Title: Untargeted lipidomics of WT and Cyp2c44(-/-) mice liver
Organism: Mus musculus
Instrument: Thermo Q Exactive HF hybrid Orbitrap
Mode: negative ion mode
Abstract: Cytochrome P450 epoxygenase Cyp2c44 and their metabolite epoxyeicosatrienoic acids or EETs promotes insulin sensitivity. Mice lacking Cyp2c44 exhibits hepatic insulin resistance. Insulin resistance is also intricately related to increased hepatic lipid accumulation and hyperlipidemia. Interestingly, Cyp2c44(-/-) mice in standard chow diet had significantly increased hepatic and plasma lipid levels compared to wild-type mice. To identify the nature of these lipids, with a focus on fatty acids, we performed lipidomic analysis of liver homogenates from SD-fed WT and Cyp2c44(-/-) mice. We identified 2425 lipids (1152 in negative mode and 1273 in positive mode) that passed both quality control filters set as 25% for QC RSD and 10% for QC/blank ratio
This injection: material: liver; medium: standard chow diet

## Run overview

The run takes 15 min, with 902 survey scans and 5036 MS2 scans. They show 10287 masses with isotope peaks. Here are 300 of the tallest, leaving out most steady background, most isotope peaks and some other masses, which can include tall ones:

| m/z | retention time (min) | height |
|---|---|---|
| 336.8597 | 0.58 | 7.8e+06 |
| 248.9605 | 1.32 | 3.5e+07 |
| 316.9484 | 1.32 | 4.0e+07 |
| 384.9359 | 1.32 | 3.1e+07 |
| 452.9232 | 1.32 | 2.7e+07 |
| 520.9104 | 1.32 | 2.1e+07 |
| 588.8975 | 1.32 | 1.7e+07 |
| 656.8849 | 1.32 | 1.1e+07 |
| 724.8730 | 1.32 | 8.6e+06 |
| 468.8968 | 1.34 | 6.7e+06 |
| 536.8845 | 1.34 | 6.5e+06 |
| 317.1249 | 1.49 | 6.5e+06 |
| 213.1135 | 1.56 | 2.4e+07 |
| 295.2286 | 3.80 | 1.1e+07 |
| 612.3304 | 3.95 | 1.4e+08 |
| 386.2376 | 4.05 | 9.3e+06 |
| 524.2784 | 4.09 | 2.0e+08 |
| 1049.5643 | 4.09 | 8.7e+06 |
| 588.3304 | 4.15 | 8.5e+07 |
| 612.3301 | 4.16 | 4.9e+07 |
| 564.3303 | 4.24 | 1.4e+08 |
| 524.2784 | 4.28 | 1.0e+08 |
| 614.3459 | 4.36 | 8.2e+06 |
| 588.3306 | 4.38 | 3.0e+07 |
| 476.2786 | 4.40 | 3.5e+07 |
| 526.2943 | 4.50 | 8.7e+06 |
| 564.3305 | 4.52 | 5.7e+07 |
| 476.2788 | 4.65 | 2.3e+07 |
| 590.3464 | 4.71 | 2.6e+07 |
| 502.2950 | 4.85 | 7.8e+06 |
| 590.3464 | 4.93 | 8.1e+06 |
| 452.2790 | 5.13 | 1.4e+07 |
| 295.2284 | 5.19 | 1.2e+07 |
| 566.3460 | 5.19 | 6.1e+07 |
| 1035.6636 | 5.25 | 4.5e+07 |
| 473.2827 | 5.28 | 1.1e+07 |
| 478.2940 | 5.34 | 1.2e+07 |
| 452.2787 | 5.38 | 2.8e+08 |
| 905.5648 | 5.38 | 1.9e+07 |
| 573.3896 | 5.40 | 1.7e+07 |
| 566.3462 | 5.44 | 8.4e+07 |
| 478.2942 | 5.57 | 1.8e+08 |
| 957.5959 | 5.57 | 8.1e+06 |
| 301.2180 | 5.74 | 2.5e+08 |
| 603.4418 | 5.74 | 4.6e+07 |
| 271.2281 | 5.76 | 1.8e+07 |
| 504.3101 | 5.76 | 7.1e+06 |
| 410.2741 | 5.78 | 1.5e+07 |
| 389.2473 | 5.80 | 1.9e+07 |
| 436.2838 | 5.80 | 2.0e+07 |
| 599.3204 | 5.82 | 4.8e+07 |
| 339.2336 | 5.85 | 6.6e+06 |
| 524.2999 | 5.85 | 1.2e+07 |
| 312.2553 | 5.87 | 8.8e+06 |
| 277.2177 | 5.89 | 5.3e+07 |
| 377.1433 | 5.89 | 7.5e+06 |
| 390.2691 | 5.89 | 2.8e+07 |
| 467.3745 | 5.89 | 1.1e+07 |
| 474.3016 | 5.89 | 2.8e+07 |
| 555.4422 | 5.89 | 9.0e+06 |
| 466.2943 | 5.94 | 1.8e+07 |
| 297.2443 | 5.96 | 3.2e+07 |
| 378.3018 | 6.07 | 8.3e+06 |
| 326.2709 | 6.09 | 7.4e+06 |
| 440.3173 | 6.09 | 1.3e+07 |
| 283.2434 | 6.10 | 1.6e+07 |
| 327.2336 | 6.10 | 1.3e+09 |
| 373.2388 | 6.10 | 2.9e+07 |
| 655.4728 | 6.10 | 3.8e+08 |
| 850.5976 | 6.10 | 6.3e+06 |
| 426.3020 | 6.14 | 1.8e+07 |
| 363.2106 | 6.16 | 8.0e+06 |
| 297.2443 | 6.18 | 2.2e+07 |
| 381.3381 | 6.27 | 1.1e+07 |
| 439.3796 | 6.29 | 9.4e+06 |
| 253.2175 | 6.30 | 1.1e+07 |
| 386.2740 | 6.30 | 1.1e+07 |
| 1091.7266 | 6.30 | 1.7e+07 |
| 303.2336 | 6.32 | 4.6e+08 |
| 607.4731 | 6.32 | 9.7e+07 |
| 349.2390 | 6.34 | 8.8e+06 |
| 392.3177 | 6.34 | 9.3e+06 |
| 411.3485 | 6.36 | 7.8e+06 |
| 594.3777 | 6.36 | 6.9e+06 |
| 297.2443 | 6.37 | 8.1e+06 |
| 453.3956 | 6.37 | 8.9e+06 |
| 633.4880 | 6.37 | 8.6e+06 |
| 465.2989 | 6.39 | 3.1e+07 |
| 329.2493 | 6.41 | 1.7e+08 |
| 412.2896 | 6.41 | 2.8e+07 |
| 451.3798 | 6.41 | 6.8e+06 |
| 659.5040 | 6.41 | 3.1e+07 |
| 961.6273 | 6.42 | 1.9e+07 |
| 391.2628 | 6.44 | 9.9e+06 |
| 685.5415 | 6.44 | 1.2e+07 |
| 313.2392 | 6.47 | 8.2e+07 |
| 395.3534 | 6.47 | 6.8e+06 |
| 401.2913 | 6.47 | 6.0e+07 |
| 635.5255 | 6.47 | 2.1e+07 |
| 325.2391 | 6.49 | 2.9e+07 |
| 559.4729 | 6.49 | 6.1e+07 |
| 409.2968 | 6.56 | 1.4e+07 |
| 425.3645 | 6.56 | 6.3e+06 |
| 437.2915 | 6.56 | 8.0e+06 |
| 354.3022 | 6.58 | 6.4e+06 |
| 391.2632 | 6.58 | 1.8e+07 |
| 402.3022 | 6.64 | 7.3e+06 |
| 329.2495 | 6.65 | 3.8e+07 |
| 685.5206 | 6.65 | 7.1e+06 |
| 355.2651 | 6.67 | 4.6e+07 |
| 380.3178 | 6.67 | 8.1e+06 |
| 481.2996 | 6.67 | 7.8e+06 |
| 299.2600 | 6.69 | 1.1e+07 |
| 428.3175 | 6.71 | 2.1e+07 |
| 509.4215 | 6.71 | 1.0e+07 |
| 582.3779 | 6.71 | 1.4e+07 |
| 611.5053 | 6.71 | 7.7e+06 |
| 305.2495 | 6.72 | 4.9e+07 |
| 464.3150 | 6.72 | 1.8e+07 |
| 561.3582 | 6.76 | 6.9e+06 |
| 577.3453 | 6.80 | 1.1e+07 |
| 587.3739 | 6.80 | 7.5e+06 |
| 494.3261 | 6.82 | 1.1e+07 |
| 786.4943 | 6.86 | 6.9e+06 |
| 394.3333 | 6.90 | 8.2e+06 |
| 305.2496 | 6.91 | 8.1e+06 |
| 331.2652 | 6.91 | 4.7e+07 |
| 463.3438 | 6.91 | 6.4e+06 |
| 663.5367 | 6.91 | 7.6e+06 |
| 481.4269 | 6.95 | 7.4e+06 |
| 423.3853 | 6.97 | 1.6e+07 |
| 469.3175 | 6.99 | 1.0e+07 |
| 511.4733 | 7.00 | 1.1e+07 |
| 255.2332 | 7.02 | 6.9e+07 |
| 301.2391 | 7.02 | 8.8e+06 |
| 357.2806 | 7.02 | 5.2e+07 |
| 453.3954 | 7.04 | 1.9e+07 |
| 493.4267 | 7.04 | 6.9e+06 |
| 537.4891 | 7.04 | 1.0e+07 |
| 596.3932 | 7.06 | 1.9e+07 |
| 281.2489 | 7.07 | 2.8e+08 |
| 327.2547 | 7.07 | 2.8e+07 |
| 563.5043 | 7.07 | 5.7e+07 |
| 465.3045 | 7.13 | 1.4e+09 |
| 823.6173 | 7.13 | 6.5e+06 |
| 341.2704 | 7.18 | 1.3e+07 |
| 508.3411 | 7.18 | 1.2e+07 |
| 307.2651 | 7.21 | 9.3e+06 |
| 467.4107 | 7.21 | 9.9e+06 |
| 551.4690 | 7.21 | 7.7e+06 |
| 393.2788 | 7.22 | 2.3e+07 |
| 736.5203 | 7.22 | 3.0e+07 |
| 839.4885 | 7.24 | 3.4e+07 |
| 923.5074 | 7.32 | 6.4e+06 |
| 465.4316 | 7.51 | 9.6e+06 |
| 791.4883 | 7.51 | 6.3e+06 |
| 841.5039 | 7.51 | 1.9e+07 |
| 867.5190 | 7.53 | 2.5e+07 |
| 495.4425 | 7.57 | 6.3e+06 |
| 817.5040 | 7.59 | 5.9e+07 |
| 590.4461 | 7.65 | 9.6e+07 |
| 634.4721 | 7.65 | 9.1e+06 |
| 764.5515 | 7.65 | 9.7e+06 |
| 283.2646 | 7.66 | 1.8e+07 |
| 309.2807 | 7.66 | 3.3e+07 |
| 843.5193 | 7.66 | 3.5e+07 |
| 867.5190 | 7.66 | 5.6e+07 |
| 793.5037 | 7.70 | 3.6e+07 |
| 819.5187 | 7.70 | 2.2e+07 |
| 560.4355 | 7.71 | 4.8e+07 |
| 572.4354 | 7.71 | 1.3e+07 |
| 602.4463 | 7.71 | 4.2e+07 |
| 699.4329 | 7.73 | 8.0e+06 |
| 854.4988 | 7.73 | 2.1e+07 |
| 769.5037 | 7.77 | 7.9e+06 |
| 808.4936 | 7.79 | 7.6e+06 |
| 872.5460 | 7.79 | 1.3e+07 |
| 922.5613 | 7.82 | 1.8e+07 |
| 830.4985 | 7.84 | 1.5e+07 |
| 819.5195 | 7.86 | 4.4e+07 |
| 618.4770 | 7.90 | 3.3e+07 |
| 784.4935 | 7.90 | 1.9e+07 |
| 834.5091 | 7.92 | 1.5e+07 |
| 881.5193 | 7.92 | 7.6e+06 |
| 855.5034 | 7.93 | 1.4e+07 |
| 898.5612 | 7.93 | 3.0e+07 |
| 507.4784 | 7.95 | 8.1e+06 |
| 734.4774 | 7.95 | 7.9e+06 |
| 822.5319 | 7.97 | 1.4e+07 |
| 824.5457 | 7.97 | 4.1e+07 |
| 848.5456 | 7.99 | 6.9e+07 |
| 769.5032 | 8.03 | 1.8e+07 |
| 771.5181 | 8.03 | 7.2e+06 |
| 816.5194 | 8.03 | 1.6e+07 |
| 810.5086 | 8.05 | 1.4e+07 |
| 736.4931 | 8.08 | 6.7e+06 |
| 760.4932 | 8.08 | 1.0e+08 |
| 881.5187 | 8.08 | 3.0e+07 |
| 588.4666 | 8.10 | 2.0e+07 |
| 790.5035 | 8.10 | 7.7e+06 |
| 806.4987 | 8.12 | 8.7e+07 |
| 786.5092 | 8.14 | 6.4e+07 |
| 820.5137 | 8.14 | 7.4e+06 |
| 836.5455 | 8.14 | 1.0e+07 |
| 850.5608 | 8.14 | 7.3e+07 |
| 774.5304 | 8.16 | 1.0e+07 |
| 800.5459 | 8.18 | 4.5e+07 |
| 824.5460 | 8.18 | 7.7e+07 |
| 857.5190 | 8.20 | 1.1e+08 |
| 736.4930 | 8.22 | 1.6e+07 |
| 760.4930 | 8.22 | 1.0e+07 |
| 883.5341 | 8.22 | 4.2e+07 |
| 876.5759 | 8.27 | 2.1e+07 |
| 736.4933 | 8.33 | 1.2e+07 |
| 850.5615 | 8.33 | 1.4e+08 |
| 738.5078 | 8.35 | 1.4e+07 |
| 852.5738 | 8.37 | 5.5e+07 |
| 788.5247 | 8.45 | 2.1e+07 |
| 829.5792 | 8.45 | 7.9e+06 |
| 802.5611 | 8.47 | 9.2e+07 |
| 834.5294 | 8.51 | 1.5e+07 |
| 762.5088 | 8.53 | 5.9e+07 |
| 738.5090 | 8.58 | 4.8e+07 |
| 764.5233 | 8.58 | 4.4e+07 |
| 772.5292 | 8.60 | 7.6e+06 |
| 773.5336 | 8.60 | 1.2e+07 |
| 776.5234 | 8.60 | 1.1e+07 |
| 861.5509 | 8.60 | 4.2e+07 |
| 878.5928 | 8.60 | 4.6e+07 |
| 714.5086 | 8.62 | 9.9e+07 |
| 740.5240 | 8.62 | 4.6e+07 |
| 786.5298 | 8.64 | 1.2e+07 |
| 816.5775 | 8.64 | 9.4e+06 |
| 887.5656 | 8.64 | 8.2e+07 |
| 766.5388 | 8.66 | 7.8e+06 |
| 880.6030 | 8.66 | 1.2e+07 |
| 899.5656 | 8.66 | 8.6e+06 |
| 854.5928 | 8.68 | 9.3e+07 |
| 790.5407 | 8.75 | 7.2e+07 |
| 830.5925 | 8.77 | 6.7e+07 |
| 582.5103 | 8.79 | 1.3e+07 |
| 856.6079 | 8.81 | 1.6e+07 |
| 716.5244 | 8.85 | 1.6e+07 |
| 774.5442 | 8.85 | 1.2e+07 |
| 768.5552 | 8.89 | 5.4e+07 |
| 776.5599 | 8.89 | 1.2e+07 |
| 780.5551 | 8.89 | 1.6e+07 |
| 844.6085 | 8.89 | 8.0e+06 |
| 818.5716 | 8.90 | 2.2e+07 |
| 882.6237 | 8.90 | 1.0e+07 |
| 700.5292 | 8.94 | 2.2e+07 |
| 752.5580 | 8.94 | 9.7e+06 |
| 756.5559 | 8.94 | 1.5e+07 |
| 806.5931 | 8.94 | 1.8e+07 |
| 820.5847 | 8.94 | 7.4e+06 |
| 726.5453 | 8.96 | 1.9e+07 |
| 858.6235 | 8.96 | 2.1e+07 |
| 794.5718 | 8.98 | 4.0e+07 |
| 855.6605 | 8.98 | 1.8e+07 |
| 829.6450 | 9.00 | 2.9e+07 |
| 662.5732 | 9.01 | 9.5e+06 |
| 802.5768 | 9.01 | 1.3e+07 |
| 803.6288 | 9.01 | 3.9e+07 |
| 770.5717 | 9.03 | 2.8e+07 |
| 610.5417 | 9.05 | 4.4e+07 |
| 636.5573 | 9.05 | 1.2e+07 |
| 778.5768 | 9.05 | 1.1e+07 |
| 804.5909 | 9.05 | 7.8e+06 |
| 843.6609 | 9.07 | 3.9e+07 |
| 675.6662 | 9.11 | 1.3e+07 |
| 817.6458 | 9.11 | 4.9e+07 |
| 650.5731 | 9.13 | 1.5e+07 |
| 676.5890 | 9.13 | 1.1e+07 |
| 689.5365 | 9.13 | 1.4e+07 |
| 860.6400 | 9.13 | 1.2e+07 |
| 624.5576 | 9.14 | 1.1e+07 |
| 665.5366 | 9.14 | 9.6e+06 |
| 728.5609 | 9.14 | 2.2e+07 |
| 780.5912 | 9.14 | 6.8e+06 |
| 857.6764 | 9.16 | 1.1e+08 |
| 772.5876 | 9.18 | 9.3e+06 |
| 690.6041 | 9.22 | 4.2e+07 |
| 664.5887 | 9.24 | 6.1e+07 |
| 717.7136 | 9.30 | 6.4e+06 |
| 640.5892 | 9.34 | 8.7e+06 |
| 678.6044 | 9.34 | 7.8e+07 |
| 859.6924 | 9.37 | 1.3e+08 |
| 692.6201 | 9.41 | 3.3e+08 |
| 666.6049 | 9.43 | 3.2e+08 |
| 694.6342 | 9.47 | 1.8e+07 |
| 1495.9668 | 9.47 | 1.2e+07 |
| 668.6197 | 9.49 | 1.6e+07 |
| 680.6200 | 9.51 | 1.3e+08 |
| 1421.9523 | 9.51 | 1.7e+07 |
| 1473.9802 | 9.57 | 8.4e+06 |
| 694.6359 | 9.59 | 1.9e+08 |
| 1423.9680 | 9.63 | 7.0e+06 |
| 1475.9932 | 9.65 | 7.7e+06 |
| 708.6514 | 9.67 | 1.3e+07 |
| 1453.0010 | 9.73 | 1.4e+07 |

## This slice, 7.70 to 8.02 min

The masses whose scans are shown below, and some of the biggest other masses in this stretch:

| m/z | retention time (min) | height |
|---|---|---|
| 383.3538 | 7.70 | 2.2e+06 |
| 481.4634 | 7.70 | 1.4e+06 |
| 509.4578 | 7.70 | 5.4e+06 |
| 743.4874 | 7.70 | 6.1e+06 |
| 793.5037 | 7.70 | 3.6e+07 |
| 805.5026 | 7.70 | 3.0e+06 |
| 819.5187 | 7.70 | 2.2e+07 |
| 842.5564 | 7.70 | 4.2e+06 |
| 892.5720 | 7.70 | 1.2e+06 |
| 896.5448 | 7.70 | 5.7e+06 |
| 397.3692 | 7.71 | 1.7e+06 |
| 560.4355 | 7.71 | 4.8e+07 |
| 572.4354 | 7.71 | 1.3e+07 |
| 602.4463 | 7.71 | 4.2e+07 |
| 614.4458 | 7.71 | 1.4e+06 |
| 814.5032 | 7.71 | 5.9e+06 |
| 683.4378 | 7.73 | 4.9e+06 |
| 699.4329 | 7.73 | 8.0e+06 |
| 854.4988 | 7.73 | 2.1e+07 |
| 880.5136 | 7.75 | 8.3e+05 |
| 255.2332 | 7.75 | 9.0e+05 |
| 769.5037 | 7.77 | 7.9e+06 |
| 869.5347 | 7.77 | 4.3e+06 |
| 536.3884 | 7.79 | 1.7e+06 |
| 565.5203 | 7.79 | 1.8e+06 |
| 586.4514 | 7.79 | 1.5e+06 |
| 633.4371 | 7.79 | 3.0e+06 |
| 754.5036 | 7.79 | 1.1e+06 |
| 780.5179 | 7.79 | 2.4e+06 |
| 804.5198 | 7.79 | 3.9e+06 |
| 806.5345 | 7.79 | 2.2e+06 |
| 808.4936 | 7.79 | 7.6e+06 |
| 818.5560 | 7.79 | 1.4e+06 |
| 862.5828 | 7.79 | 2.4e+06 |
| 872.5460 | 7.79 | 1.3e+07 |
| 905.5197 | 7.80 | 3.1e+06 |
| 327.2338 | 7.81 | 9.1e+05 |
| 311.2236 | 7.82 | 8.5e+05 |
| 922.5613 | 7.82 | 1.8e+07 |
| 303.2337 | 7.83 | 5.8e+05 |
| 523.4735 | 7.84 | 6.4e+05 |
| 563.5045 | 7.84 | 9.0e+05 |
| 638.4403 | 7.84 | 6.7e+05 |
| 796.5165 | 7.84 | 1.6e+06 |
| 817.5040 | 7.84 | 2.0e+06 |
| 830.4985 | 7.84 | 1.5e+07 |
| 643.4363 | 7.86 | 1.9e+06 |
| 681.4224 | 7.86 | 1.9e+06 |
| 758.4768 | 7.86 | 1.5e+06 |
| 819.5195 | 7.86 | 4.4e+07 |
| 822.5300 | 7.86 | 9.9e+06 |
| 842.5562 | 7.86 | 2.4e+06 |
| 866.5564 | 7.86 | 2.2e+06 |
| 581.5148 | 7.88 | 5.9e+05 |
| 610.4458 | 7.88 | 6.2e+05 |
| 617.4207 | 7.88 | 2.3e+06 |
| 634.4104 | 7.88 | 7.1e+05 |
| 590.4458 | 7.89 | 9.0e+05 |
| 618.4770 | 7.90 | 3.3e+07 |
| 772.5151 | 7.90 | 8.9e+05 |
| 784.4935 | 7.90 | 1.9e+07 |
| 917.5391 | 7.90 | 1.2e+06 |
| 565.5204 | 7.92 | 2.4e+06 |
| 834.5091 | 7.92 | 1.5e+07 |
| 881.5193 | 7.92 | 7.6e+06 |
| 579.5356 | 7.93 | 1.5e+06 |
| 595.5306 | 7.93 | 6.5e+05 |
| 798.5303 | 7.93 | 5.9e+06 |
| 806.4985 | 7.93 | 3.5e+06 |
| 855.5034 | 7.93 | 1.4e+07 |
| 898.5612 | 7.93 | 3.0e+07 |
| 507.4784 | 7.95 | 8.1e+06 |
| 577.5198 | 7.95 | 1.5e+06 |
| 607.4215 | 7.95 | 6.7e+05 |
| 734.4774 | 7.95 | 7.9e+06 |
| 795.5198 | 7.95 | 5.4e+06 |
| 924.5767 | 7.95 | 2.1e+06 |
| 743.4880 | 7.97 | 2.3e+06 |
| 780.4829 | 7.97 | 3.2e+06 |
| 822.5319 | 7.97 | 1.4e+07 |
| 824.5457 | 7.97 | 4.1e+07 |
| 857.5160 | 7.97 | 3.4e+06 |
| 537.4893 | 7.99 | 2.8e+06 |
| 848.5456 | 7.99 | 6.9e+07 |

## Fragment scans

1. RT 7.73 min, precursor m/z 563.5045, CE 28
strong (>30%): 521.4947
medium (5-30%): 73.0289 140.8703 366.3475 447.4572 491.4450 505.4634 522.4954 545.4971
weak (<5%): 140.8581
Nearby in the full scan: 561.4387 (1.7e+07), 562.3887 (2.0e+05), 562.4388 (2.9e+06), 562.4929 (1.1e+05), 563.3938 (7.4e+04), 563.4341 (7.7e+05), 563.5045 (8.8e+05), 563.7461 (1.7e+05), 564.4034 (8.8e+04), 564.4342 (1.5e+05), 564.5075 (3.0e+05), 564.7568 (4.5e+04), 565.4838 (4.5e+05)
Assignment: The ion is C36H67O4-. Confidence 0.96.
Fragment ions:
- 73.0289: C3H5O2-
- 447.4572: C31H59O-
- 505.4634: C33H61O3- (C3H6O lost)
- 521.4947: C34H65O3- (C2H2O lost)
- 545.4971: C36H65O3- (H2O lost)

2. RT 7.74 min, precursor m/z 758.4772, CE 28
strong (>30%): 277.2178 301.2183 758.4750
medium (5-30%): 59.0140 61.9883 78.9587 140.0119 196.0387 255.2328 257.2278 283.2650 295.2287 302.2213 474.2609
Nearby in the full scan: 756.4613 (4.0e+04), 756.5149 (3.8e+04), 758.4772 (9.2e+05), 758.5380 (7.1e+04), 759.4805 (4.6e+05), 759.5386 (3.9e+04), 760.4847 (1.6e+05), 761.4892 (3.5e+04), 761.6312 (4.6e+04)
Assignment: PE 18:3_20:5, C43H70NO8P, [M-H]-; phosphatidylethanolamine by its class-specific fragments. Double-bond positions are not determined.
Fragment ions:
- 59.0140: C2H3O2-
- 78.9587: O3P-
- 140.0119: C2H7NO4P-
- 196.0387: C5H11NO5P-
- 255.2328: C16H31O2-
- 257.2278: C19H29-
- 277.2178: C18H29O2-
- 283.2650: C18H35O2-
- 295.2287: C18H31O3-
- 301.2183: C20H29O2-
- 758.4750: precursor

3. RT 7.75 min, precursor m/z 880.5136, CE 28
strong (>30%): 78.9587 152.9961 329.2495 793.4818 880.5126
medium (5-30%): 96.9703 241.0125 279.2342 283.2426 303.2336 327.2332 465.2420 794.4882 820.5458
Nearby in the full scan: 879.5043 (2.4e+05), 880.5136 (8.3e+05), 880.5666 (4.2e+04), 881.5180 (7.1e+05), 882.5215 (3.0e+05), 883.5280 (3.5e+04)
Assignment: Level 3: PS 22:5_22:6 | C50H76NO10P | [M-H]-. Double-bond positions are not determined.
Fragment ions:
- 78.9587: O3P-
- 96.9703: H2O4P-
- 152.9961: C3H6O5P-
- 241.0125: C6H10O8P-
- 279.2342: C18H31O2-
- 283.2426: C21H31-
- 303.2336: C20H31O2-
- 327.2332: C22H31O2-
- 329.2495: C22H33O2-
- 465.2420: C25H38O6P-
- 793.4818: C47H70O8P- (C3H5NO2 lost)
- 880.5126: precursor

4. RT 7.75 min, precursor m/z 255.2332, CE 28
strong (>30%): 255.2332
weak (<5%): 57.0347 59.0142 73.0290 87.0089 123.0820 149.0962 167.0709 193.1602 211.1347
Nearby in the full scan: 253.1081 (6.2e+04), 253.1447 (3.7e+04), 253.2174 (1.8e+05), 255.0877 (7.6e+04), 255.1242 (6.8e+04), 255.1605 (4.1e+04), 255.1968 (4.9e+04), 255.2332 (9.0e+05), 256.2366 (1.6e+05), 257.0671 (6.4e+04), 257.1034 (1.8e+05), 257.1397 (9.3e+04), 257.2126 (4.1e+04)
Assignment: The ion is C16H31O2-. Possibly formed in the source. Confidence 0.98.
Fragment ions:
- 57.0347: C3H5O-
- 59.0142: C2H3O2-
- 73.0290: C3H5O2-
- 123.0820: C8H11O-
- 193.1602: C13H21O-
- 255.2332: precursor

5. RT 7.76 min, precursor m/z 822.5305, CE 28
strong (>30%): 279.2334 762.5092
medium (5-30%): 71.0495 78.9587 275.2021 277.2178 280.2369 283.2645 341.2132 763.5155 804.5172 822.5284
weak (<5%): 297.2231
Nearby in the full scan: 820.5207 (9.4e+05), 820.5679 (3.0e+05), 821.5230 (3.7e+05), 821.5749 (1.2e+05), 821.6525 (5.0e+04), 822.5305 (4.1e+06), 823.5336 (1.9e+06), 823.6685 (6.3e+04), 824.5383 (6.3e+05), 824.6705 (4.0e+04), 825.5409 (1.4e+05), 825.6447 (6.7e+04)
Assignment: PC 36:6, C44H76NO8P, [M+HCOO]-; phosphatidylcholine by its class-specific fragments. Sum composition; the individual chains are not resolved.
Fragment ions:
- 71.0495: C4H7O-
- 78.9587: O3P-
- 275.2021: C18H27O2-
- 277.2178: C18H29O2-
- 279.2334: C18H31O2-
- 283.2645: C18H35O2-
- 297.2231: C21H29O-
- 341.2132: C22H29O3-
- 762.5092: C43H73NO8P- (C2H4O2 lost)
- 804.5172: C45H75NO9P- (H2O lost)
- 822.5284: precursor

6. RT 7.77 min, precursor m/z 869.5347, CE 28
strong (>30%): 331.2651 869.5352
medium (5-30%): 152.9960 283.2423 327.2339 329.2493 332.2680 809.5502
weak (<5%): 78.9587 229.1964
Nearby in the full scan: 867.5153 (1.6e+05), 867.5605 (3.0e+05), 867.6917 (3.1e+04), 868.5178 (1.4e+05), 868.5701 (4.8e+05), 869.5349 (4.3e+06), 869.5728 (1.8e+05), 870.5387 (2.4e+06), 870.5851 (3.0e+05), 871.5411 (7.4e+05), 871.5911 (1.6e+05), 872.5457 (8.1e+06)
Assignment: phosphatidylglycerol (or its isomer BMP); PG 44:10; C50H79O10P; [M-H]-. Only the total of carbons and double bonds is known.
Fragment ions:
- 78.9587: O3P-
- 152.9960: C3H6O5P-
- 229.1964: C17H25-
- 327.2339: C22H31O2-
- 329.2493: C22H33O2-
- 331.2651: C22H35O2-
- 869.5352: precursor

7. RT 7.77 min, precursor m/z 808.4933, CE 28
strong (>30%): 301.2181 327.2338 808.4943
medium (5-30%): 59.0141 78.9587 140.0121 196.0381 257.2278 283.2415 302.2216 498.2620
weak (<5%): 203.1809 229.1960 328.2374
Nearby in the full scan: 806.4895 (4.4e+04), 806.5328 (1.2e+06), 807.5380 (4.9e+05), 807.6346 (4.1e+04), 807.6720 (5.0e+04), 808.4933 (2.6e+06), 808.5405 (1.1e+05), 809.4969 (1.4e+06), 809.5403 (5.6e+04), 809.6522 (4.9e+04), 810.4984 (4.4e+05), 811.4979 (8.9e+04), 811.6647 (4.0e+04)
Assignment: PE 20:5_22:6, C47H72NO8P, [M-H]-; phosphatidylethanolamine by its class-specific fragments.
Fragment ions:
- 59.0141: C2H3O2-
- 78.9587: O3P-
- 140.0121: C2H7NO4P-
- 196.0381: C5H11NO5P-
- 203.1809: C15H23-
- 229.1960: C17H25-
- 257.2278: C19H29-
- 301.2181: C20H29O2-
- 327.2338: C22H31O2-
- 498.2620: C25H41NO7P-
- 808.4943: precursor

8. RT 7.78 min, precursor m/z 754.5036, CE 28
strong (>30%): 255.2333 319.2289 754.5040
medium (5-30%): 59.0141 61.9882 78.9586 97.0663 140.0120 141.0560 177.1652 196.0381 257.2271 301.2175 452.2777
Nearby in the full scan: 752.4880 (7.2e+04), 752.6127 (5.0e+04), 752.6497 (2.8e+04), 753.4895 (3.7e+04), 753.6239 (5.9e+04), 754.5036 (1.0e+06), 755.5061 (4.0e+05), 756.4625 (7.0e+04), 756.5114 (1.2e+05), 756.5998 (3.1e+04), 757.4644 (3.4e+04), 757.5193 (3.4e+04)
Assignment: The ion is C41H73NO9P-. Confidence 1.00. Class: Glycerophospholipids.
Fragment ions:
- 59.0141: C2H3O2-
- 78.9586: O3P-
- 97.0663: C6H9O-
- 140.0120: C2H7NO4P-
- 141.0560: C7H9O3-
- 177.1652: C13H21-
- 196.0381: C5H11NO5P-
- 255.2333: C16H31O2-
- 257.2271: C19H29-
- 301.2175: C20H29O2-
- 319.2289: C20H31O3-
- 452.2777: C21H43NO7P-
- 754.5040: precursor

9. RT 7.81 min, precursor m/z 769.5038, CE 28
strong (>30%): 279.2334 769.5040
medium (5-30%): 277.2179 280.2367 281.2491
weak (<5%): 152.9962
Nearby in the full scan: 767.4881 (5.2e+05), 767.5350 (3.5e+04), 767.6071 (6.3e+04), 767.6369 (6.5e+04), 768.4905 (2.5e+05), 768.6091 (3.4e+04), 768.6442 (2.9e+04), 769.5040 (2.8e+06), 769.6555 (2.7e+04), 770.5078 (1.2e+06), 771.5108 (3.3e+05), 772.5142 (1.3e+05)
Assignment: Lipid: PG 18:2_18:2 (C42H75O10P, [M-H]-). Chain lengths come from the fragments; sn-positions and double-bond positions are open.
Fragment ions:
- 152.9962: C3H6O5P-
- 277.2179: C18H29O2-
- 279.2334: C18H31O2-
- 281.2491: C18H33O2-
- 769.5040: precursor

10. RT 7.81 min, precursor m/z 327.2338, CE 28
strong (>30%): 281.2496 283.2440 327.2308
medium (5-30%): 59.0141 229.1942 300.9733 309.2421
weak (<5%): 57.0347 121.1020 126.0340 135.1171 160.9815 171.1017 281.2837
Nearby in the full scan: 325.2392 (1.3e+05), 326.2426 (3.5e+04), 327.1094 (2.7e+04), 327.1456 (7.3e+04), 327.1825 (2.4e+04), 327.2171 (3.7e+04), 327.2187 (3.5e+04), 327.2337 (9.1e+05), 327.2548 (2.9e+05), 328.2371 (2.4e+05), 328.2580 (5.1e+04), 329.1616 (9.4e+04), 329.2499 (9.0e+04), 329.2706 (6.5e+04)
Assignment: Precursor loses CO2 to 283.2440. Fragments with one fitting formula: 121.1020 C9H13-, 59.0141 C2H3O2-, 57.0347 C3H5O-.

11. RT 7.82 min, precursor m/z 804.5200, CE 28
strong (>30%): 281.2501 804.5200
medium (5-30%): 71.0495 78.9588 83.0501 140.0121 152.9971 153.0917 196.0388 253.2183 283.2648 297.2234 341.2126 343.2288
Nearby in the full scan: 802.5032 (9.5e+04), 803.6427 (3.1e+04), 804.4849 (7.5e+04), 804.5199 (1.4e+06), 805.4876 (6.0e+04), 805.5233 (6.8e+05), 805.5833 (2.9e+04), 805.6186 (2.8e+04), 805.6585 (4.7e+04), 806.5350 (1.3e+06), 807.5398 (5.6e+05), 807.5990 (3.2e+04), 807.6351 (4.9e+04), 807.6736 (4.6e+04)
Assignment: Probably PE 40:7;O, C45H76NO9P, as [M-H]-. Confidence 0.89.
Fragment ions:
- 71.0495: C4H7O-
- 78.9588: O3P-
- 83.0501: C5H7O-
- 140.0121: C2H7NO4P-
- 153.0917: C9H13O2-
- 196.0388: C5H11NO5P-
- 253.2183: C16H29O2-
- 281.2501: C18H33O2-
- 283.2648: C18H35O2-
- 297.2234: C21H29O-
- 341.2126: C22H29O3-
- 343.2288: C22H31O3-
- 804.5200: precursor

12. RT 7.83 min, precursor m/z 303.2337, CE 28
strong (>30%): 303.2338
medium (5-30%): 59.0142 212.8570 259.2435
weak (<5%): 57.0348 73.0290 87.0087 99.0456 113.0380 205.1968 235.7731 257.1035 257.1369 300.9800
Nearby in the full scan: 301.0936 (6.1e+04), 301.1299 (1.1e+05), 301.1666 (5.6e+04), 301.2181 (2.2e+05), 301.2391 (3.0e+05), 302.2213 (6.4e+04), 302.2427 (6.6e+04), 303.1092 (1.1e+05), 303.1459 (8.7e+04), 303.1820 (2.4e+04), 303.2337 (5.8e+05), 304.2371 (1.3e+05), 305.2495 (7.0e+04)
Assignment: The ion is C20H31O2-. This scan alone may not settle the call.

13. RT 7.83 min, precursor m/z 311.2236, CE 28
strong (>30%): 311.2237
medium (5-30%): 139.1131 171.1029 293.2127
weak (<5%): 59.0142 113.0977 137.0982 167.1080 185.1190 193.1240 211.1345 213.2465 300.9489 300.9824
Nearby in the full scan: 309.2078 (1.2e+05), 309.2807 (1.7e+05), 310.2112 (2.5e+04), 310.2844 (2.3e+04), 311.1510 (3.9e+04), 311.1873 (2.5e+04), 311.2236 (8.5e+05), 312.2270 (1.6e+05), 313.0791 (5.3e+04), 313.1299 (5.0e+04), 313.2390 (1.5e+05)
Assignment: The ion is C18H31O4-. Confidence 1.00. Class: Fatty Acyls.
Fragment ions:
- 59.0142: C2H3O2-
- 113.0977: C7H13O-
- 137.0982: C9H13O-
- 139.1131: C9H15O-
- 167.1080: C10H15O2-
- 171.1029: C9H15O3-
- 185.1190: C10H17O3-
- 193.1240: C12H17O2-
- 211.1345: C12H19O3-
- 293.2127: C18H29O3- (H2O lost)
- 311.2237: precursor

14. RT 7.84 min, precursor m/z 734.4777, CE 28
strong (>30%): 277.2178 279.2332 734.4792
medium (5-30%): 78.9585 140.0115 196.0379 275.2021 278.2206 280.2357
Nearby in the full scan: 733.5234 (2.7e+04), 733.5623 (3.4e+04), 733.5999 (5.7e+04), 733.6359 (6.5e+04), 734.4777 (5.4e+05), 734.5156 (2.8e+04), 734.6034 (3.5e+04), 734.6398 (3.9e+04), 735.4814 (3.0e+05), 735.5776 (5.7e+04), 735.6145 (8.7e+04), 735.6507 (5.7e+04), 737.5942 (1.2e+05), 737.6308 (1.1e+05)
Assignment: PE 18:3_18:3, C41H70NO8P, [M-H]-; phosphatidylethanolamine by its class-specific fragments. Double-bond positions are not determined.
Fragment ions:
- 78.9585: O3P-
- 140.0115: C2H7NO4P-
- 196.0379: C5H11NO5P-
- 275.2021: C18H27O2-
- 277.2178: C18H29O2-
- 279.2332: C18H31O2-
- 734.4792: precursor

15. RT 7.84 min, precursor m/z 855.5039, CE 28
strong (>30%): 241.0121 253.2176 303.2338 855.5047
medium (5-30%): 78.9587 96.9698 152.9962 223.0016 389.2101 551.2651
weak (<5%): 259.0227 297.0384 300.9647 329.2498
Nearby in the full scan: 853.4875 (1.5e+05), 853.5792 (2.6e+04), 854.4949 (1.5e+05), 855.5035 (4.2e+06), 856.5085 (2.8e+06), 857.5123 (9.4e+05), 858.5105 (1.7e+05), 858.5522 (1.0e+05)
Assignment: PI 16:1_20:4, C45H77O13P, [M-H]-; phosphatidylinositol by its class-specific fragments.
Fragment ions:
- 78.9587: O3P-
- 96.9698: H2O4P-
- 152.9962: C3H6O5P-
- 223.0016: C6H8O7P-
- 241.0121: C6H10O8P-
- 253.2176: C16H29O2-
- 259.0227: C6H12O9P-
- 297.0384: C9H14O9P-
- 303.2338: C20H31O2-
- 329.2498: C22H33O2-
- 389.2101: C19H34O6P-
- 551.2651: C25H44O11P-
- 855.5047: precursor

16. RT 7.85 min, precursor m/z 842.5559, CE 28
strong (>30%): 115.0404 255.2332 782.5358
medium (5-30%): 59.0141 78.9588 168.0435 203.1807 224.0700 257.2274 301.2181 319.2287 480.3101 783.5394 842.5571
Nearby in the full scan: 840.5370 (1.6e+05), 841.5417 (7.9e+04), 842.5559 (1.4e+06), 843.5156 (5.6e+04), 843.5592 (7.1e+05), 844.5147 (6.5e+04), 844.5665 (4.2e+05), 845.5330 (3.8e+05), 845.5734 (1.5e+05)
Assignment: C45H81NO11P-; most likely C44H80NO9P as [M+HCOO]-. No structure assigned. Confidence 0.98. Class: Glycerophospholipids.
Fragment ions:
- 59.0141: C2H3O2-
- 78.9588: O3P-
- 115.0404: C5H7O3-
- 168.0435: C4H11NO4P-
- 203.1807: C15H23-
- 224.0700: C7H15NO5P-
- 255.2332: C16H31O2-
- 257.2274: C19H29-
- 301.2181: C20H29O2-
- 319.2287: C20H31O3-
- 480.3101: C23H47NO7P-
- 782.5358: C43H77NO9P- (C2H4O2 lost)
- 842.5571: precursor

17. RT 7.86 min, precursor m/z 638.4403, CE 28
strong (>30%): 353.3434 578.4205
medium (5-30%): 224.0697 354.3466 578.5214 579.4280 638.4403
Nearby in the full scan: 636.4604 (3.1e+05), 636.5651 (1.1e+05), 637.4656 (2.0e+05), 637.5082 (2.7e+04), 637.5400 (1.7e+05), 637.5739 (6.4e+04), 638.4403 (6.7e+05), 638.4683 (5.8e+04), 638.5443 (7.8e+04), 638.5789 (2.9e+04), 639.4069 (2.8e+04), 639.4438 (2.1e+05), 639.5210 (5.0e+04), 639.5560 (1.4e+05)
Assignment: [M+HCOO]- of LPC 23:0, C31H64NO7P (rule-based lipid annotation). The spectrum gives chain length, not branching or attachment site.
Fragment ions:
- 224.0697: C7H15NO5P-
- 353.3434: C23H45O2-
- 578.4205: C30H61NO7P- (C2H4O2 lost)
- 638.4403: precursor

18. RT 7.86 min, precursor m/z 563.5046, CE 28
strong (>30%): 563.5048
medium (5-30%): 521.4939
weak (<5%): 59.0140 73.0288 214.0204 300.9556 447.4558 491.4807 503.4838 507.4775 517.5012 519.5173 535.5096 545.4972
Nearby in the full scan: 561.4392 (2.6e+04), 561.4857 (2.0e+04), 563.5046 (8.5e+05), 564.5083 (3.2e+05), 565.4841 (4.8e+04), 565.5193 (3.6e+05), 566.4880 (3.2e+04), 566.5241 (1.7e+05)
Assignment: The ion is C36H67O4-. Confidence 0.97.
Fragment ions:
- 59.0140: C2H3O2-
- 73.0288: C3H5O2-
- 503.4838: C34H63O2- (C2H4O2 lost)
- 507.4775: C33H63O3- (C3H4O lost)
- 517.5012: C35H65O2- (CH2O2 lost)
- 519.5173: C35H67O2- (CO2 lost)
- 521.4939: C34H65O3- (C2H2O lost)
- 535.5096: C35H67O3- (CO lost)
- 563.5048: precursor

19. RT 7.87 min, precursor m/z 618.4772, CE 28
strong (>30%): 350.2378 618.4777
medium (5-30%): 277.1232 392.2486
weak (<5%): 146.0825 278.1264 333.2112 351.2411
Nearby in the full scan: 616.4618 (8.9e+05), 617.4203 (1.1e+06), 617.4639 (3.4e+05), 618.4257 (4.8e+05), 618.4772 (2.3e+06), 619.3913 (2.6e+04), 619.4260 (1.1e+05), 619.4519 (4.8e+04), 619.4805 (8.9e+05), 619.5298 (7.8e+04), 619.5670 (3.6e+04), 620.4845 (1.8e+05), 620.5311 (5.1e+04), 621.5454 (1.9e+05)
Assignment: C34H68NO6S-; most likely C34H69NO6S as [M-H]-. No structure assigned. Confidence 0.75. Class: Fatty Acyls.
Fragment ions:
- 146.0825: C6H12NO3-
- 333.2112: C17H33O4S-
- 350.2378: C17H36NO4S-
- 392.2486: C19H38NO5S-
- 618.4777: precursor
Structure candidates for C34H69NO6S [M-H]-, most likely first:
- 0.49 Sulfobacin A, CC(C)CCCCCCCCCCCC(O)CC(=O)NC(CS(=O)(=O)O)C(O)CCCCCCCCCCCC(C)C
- 0.51 none of these

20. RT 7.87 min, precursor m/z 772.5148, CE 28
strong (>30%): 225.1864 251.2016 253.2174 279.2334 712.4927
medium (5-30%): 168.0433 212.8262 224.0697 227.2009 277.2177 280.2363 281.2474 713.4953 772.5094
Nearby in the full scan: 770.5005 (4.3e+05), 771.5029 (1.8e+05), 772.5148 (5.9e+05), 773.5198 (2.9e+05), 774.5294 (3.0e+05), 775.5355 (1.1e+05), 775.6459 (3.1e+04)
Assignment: Level 3: PC 32:3 | C40H74NO8P | [M+HCOO]-. Only the total of carbons and double bonds is known.
Fragment ions:
- 168.0433: C4H11NO4P-
- 224.0697: C7H15NO5P-
- 225.1864: C14H25O2-
- 251.2016: C16H27O2-
- 253.2174: C16H29O2-
- 277.2177: C18H29O2-
- 279.2334: C18H31O2-
- 712.4927: C39H71NO8P- (C2H4O2 lost)
- 772.5094: precursor

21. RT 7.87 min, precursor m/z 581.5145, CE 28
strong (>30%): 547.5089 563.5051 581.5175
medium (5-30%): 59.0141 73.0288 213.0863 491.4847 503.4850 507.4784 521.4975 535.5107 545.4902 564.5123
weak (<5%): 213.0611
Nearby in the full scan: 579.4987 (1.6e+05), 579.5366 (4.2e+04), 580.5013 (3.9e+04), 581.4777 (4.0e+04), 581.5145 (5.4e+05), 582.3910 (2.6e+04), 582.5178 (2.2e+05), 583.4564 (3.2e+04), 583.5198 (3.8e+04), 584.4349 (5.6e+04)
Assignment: Ion formula probably C36H69O5-. Confidence 0.82.
Fragment ions:
- 59.0141: C2H3O2-
- 73.0288: C3H5O2-
- 491.4847: C33H63O2- (C3H6O3 lost)
- 503.4850: C34H63O2- (C2H6O3 lost)
- 507.4784: C33H63O3- (C3H6O2 lost)
- 535.5107: C35H67O3- (CH2O2 lost)
- 563.5051: C36H67O4- (H2O lost)
- 581.5175: precursor

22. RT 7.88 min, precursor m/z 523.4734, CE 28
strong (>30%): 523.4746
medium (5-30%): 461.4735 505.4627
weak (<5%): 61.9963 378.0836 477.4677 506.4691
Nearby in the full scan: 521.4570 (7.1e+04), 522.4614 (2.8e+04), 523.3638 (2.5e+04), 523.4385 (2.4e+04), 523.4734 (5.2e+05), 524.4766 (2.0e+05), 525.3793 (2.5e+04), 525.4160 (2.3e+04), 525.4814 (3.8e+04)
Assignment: The ion is C33H63O4-. Confidence 0.99. Class: Fatty Acyls.
Fragment ions:
- 461.4735: C32H61O- (CH2O3 lost)
- 477.4677: C32H61O2- (CH2O2 lost)
- 505.4627: C33H61O3- (H2O lost)
- 523.4746: precursor

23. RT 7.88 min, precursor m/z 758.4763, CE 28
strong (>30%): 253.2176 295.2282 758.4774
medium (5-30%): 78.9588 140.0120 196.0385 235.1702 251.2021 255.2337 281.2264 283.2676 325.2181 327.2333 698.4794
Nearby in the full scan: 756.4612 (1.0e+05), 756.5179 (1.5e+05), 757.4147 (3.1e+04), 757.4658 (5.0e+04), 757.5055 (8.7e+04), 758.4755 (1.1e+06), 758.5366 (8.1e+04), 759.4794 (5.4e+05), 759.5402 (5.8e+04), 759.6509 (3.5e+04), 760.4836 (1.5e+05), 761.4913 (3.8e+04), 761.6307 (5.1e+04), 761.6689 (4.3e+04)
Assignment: Fragments are those of a phosphatidylethanolamine. Mass fits PE 16:2_22:6, C43H70NO8P, as [M-H]-. Double-bond positions are not determined.
Fragment ions:
- 78.9588: O3P-
- 140.0120: C2H7NO4P-
- 196.0385: C5H11NO5P-
- 235.1702: C15H23O2-
- 251.2021: C16H27O2-
- 253.2176: C16H29O2-
- 255.2337: C16H31O2-
- 281.2264: C14H34O3P-
- 295.2282: C18H31O3-
- 325.2181: C22H29O2-
- 327.2333: C22H31O2-
- 758.4774: precursor

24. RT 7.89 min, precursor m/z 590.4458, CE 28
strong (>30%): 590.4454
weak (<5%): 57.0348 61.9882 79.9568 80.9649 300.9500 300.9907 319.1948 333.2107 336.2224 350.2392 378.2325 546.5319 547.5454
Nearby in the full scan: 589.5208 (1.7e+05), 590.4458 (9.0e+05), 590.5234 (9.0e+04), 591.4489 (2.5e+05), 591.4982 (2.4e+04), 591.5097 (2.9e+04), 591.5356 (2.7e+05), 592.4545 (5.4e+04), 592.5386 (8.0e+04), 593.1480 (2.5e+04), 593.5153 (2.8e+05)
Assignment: Ion formula probably C32H64NO6S-. This scan alone may not settle the call. Confidence 0.77.
Fragment ions:
- 57.0348: C3H5O-
- 80.9649: HO3S-
- 319.1948: C16H31O4S-
- 333.2107: C17H33O4S-
- 336.2224: C16H34NO4S-
- 378.2325: C18H36NO5S-
- 590.4454: precursor

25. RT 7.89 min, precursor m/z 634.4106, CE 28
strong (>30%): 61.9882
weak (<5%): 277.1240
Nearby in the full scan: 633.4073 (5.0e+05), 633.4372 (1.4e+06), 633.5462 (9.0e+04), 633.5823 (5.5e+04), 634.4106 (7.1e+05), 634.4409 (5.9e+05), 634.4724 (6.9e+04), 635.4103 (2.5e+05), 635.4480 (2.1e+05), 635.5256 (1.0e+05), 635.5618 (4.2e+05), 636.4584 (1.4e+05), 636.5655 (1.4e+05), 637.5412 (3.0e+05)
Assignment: Ranked ion formulas (unconfirmed): C39H56NO6-, score 0.14.

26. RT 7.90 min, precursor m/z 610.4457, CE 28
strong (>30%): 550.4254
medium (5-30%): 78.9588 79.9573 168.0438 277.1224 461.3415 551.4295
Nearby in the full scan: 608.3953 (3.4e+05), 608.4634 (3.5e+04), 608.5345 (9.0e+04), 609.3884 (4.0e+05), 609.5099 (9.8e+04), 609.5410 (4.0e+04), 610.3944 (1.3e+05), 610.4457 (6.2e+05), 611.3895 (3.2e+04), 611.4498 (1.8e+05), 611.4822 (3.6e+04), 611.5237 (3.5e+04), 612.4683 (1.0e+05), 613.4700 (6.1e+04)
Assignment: Level 4: C31H65NO8P-.
Fragment ions:
- 78.9588: O3P-
- 168.0438: C4H11NO4P-
- 277.1224: C12H22O5P-
- 461.3415: C25H50O5P-
- 550.4254: C29H61NO6P- (C2H4O2 lost)

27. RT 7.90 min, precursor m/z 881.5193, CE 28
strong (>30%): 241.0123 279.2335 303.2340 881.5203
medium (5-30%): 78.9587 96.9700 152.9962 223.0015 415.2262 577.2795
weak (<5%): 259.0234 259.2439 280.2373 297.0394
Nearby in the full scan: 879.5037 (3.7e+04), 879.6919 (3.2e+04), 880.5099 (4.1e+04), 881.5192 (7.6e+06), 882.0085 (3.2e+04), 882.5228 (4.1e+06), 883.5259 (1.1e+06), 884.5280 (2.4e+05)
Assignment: Fragments are those of a phosphatidylinositol. Mass fits PI 18:2_20:4, C47H79O13P, as [M-H]-. Double-bond positions are not determined.
Fragment ions:
- 78.9587: O3P-
- 96.9700: H2O4P-
- 152.9962: C3H6O5P-
- 223.0015: C6H8O7P-
- 241.0123: C6H10O8P-
- 259.0234: C6H12O9P-
- 259.2439: C19H31-
- 279.2335: C18H31O2-
- 297.0394: C9H14O9P-
- 303.2340: C20H31O2-
- 415.2262: C21H36O6P-
- 577.2795: C27H46O11P-
- 881.5203: precursor

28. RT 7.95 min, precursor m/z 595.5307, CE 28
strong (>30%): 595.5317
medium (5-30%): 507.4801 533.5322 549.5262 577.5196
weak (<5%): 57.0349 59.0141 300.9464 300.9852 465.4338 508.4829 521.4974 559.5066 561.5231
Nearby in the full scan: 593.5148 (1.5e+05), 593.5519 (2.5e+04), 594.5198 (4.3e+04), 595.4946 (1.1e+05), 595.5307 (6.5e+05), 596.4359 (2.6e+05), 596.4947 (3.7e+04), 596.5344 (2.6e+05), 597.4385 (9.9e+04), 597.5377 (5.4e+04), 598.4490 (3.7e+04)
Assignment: The ion is C37H71O5-. Confidence 0.97.
Fragment ions:
- 57.0349: C3H5O-
- 59.0141: C2H3O2-
- 465.4338: C30H57O3-
- 507.4801: C33H63O3- (C4H8O2 lost)
- 533.5322: C36H69O2- (CH2O3 lost)
- 549.5262: C36H69O3- (CH2O2 lost)
- 577.5196: C37H69O4- (H2O lost)
- 595.5317: precursor

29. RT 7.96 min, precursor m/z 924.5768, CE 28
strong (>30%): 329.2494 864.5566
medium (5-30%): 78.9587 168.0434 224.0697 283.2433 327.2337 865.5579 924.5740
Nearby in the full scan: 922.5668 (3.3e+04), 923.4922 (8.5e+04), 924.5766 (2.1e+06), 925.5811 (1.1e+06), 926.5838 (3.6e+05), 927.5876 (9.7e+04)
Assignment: phosphatidylcholine; PC 22:5_22:6; C52H82NO8P; [M+HCOO]-. Double-bond positions are not determined.
Fragment ions:
- 78.9587: O3P-
- 168.0434: C4H11NO4P-
- 224.0697: C7H15NO5P-
- 283.2433: C21H31-
- 327.2337: C22H31O2-
- 329.2494: C22H33O2-
- 864.5566: C51H79NO8P- (C2H4O2 lost)
- 924.5740: precursor

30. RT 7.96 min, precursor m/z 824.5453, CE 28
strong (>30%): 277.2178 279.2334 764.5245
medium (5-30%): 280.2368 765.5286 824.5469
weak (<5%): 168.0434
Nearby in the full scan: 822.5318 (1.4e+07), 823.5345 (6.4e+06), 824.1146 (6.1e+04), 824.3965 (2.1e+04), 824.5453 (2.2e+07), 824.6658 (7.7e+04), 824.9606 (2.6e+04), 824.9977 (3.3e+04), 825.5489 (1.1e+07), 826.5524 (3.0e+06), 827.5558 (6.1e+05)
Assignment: Level 3: PC 18:2_18:3 | C44H78NO8P | [M+HCOO]-. Chain lengths come from the fragments; sn-positions and double-bond positions are open.
Fragment ions:
- 168.0434: C4H11NO4P-
- 277.2178: C18H29O2-
- 279.2334: C18H31O2-
- 764.5245: C43H75NO8P- (C2H4O2 lost)
- 824.5469: precursor

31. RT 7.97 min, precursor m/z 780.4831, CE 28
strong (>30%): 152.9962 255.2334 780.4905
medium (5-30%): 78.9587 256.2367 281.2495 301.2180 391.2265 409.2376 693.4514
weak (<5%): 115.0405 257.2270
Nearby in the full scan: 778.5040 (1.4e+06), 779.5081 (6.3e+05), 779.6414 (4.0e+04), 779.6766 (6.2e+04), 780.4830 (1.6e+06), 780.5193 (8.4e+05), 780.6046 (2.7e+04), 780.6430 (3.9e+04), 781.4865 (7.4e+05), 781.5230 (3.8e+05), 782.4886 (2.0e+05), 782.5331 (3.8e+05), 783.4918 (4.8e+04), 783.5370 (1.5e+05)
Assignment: Elutes with scan 14, and the two masses fit one molecule, C41H70NO8P, as [M-H]- there and [M+HCOO]- here. From this scan alone: Lipid: PS 16:0_20:5 (C42H72NO10P, [M-H]-). Double-bond positions are not determined.
Fragment ions:
- 78.9587: O3P-
- 115.0405: C5H7O3-
- 152.9962: C3H6O5P-
- 255.2334: C16H31O2-
- 257.2270: C19H29-
- 281.2495: C18H33O2-
- 301.2180: C20H29O2-
- 391.2265: C19H36O6P-
- 693.4514: C39H66O8P- (C3H5NO2 lost)
- 780.4905: precursor

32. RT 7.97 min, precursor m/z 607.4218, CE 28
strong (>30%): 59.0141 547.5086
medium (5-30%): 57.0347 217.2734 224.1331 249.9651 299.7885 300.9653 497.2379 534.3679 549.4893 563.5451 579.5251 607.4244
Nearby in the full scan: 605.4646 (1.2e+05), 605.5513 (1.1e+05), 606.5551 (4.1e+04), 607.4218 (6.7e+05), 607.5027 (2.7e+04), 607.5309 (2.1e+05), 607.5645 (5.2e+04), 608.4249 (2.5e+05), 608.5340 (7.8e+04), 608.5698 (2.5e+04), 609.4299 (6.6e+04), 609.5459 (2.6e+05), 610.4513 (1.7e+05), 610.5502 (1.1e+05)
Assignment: Fragments with one fitting formula: 59.0141 C2H3O2-, 57.0347 C3H5O-.

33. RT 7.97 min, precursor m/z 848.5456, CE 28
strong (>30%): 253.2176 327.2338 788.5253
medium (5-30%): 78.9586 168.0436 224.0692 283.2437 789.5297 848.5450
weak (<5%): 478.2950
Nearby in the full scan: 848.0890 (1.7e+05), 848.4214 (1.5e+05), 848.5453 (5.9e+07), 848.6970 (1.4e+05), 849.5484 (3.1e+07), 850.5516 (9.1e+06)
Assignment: Fragments are those of a phosphatidylcholine. Mass fits PC 16:1_22:6, C46H78NO8P, as [M+HCOO]-.
Fragment ions:
- 78.9586: O3P-
- 168.0436: C4H11NO4P-
- 224.0692: C7H15NO5P-
- 253.2176: C16H29O2-
- 283.2437: C21H31-
- 327.2338: C22H31O2-
- 788.5253: C45H75NO8P- (C2H4O2 lost)
- 848.5450: precursor

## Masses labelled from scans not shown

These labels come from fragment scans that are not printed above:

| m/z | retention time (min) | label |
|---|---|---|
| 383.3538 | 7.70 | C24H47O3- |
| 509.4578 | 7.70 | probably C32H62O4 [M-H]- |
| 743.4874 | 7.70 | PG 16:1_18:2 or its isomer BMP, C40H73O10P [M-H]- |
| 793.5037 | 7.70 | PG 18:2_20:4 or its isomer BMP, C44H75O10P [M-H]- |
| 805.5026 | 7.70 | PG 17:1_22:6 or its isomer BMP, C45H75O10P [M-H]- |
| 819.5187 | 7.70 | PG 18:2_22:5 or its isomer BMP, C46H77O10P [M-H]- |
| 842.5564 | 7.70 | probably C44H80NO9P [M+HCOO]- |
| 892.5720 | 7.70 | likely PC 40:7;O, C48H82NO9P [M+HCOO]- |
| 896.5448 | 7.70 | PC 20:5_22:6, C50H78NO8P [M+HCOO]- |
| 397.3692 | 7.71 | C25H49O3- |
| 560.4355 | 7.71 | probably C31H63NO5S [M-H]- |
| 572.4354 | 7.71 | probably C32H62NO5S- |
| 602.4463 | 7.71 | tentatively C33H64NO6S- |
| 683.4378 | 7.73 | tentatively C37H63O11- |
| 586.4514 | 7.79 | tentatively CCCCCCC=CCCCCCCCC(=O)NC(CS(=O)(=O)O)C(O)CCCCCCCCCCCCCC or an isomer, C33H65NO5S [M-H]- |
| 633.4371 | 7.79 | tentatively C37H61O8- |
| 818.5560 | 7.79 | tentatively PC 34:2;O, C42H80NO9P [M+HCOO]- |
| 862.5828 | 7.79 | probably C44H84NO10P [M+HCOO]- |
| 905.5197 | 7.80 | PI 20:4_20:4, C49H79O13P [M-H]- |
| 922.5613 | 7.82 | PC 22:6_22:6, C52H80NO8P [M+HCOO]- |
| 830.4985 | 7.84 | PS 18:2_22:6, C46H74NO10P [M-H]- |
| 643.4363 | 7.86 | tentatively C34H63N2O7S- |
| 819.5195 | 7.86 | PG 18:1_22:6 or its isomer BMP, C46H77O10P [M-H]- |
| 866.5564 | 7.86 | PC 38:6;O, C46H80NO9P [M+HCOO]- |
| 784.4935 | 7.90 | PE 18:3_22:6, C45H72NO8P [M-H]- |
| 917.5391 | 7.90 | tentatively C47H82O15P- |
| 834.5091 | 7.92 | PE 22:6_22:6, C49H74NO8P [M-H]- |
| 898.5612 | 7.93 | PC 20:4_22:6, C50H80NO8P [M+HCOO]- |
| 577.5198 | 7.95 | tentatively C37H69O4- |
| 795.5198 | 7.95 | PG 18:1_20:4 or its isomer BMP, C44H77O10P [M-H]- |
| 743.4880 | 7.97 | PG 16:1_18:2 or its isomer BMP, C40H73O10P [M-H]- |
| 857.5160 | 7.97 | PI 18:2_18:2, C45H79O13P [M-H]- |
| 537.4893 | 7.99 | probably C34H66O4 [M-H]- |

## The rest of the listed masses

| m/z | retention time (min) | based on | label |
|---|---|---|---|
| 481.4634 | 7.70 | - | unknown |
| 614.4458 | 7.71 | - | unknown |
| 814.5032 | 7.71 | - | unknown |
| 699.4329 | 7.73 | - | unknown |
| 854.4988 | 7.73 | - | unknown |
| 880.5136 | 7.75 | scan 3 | PS 22:5_22:6, C50H76NO10P [M-H]- |
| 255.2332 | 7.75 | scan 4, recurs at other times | C16H31O2- (perhaps background, or a peak's tail) |
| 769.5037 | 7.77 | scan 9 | PG 18:2_18:2 or its isomer BMP, C42H75O10P [M-H]- |
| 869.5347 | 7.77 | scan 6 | PG 44:10 or its isomer BMP, C50H79O10P [M-H]- |
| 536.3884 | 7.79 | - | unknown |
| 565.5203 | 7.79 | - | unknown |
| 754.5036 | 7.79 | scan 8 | C41H73NO9P- |
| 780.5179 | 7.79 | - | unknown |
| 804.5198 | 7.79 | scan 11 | likely PE 40:7;O, C45H76NO9P [M-H]- |
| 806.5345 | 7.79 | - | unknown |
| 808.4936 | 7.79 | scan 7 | PE 20:5_22:6, C47H72NO8P [M-H]- |
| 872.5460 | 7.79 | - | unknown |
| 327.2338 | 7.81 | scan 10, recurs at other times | unknown (perhaps background, or a peak's tail) |
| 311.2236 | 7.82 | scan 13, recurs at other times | C18H31O4- (perhaps background, or a peak's tail) |
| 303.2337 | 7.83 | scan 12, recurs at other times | probably C20H31O2- (perhaps background, or a peak's tail) |
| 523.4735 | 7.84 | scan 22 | C33H63O4- |
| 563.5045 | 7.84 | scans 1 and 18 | C36H67O4- |
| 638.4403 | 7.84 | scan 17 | LPC 23:0, C31H64NO7P [M+HCOO]- |
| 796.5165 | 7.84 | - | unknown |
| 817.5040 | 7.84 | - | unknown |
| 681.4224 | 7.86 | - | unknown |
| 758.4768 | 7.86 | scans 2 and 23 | PE 18:3_20:5, C43H70NO8P [M-H]- |
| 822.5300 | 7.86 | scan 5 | PC 36:6, C44H76NO8P [M+HCOO]- |
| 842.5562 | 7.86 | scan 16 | probably C44H80NO9P [M+HCOO]- |
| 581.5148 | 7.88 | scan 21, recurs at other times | tentatively C36H69O5- (perhaps background, or a peak's tail) |
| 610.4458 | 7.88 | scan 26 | C31H65NO8P- |
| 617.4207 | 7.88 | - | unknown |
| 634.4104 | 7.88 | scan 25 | unknown |
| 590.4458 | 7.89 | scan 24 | tentatively C32H64NO6S- |
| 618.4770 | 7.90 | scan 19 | probably C34H69NO6S [M-H]- |
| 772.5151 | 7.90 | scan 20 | PC 32:3, C40H74NO8P [M+HCOO]- |
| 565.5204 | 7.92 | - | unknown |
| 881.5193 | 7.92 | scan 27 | PI 18:2_20:4, C47H79O13P [M-H]- |
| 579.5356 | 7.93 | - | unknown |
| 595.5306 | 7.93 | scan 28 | C37H71O5- |
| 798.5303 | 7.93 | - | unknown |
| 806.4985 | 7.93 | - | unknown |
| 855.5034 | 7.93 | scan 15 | PI 16:1_20:4, C45H77O13P [M-H]- |
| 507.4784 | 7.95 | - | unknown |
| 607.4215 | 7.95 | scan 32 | unknown |
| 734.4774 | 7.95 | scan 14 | PE 18:3_18:3, C41H70NO8P [M-H]- |
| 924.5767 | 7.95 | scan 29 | PC 22:5_22:6, C52H82NO8P [M+HCOO]- |
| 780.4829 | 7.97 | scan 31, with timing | PS 16:0_20:5, C42H72NO10P [M-H]-, though it may just be [M+HCOO]- of the molecule that gives 734.4774 (PE 18:3_18:3) |
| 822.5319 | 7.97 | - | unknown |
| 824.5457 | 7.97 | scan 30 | PC 18:2_18:3, C44H78NO8P [M+HCOO]- |
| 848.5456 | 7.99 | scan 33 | PC 16:1_22:6, C46H78NO8P [M+HCOO]- |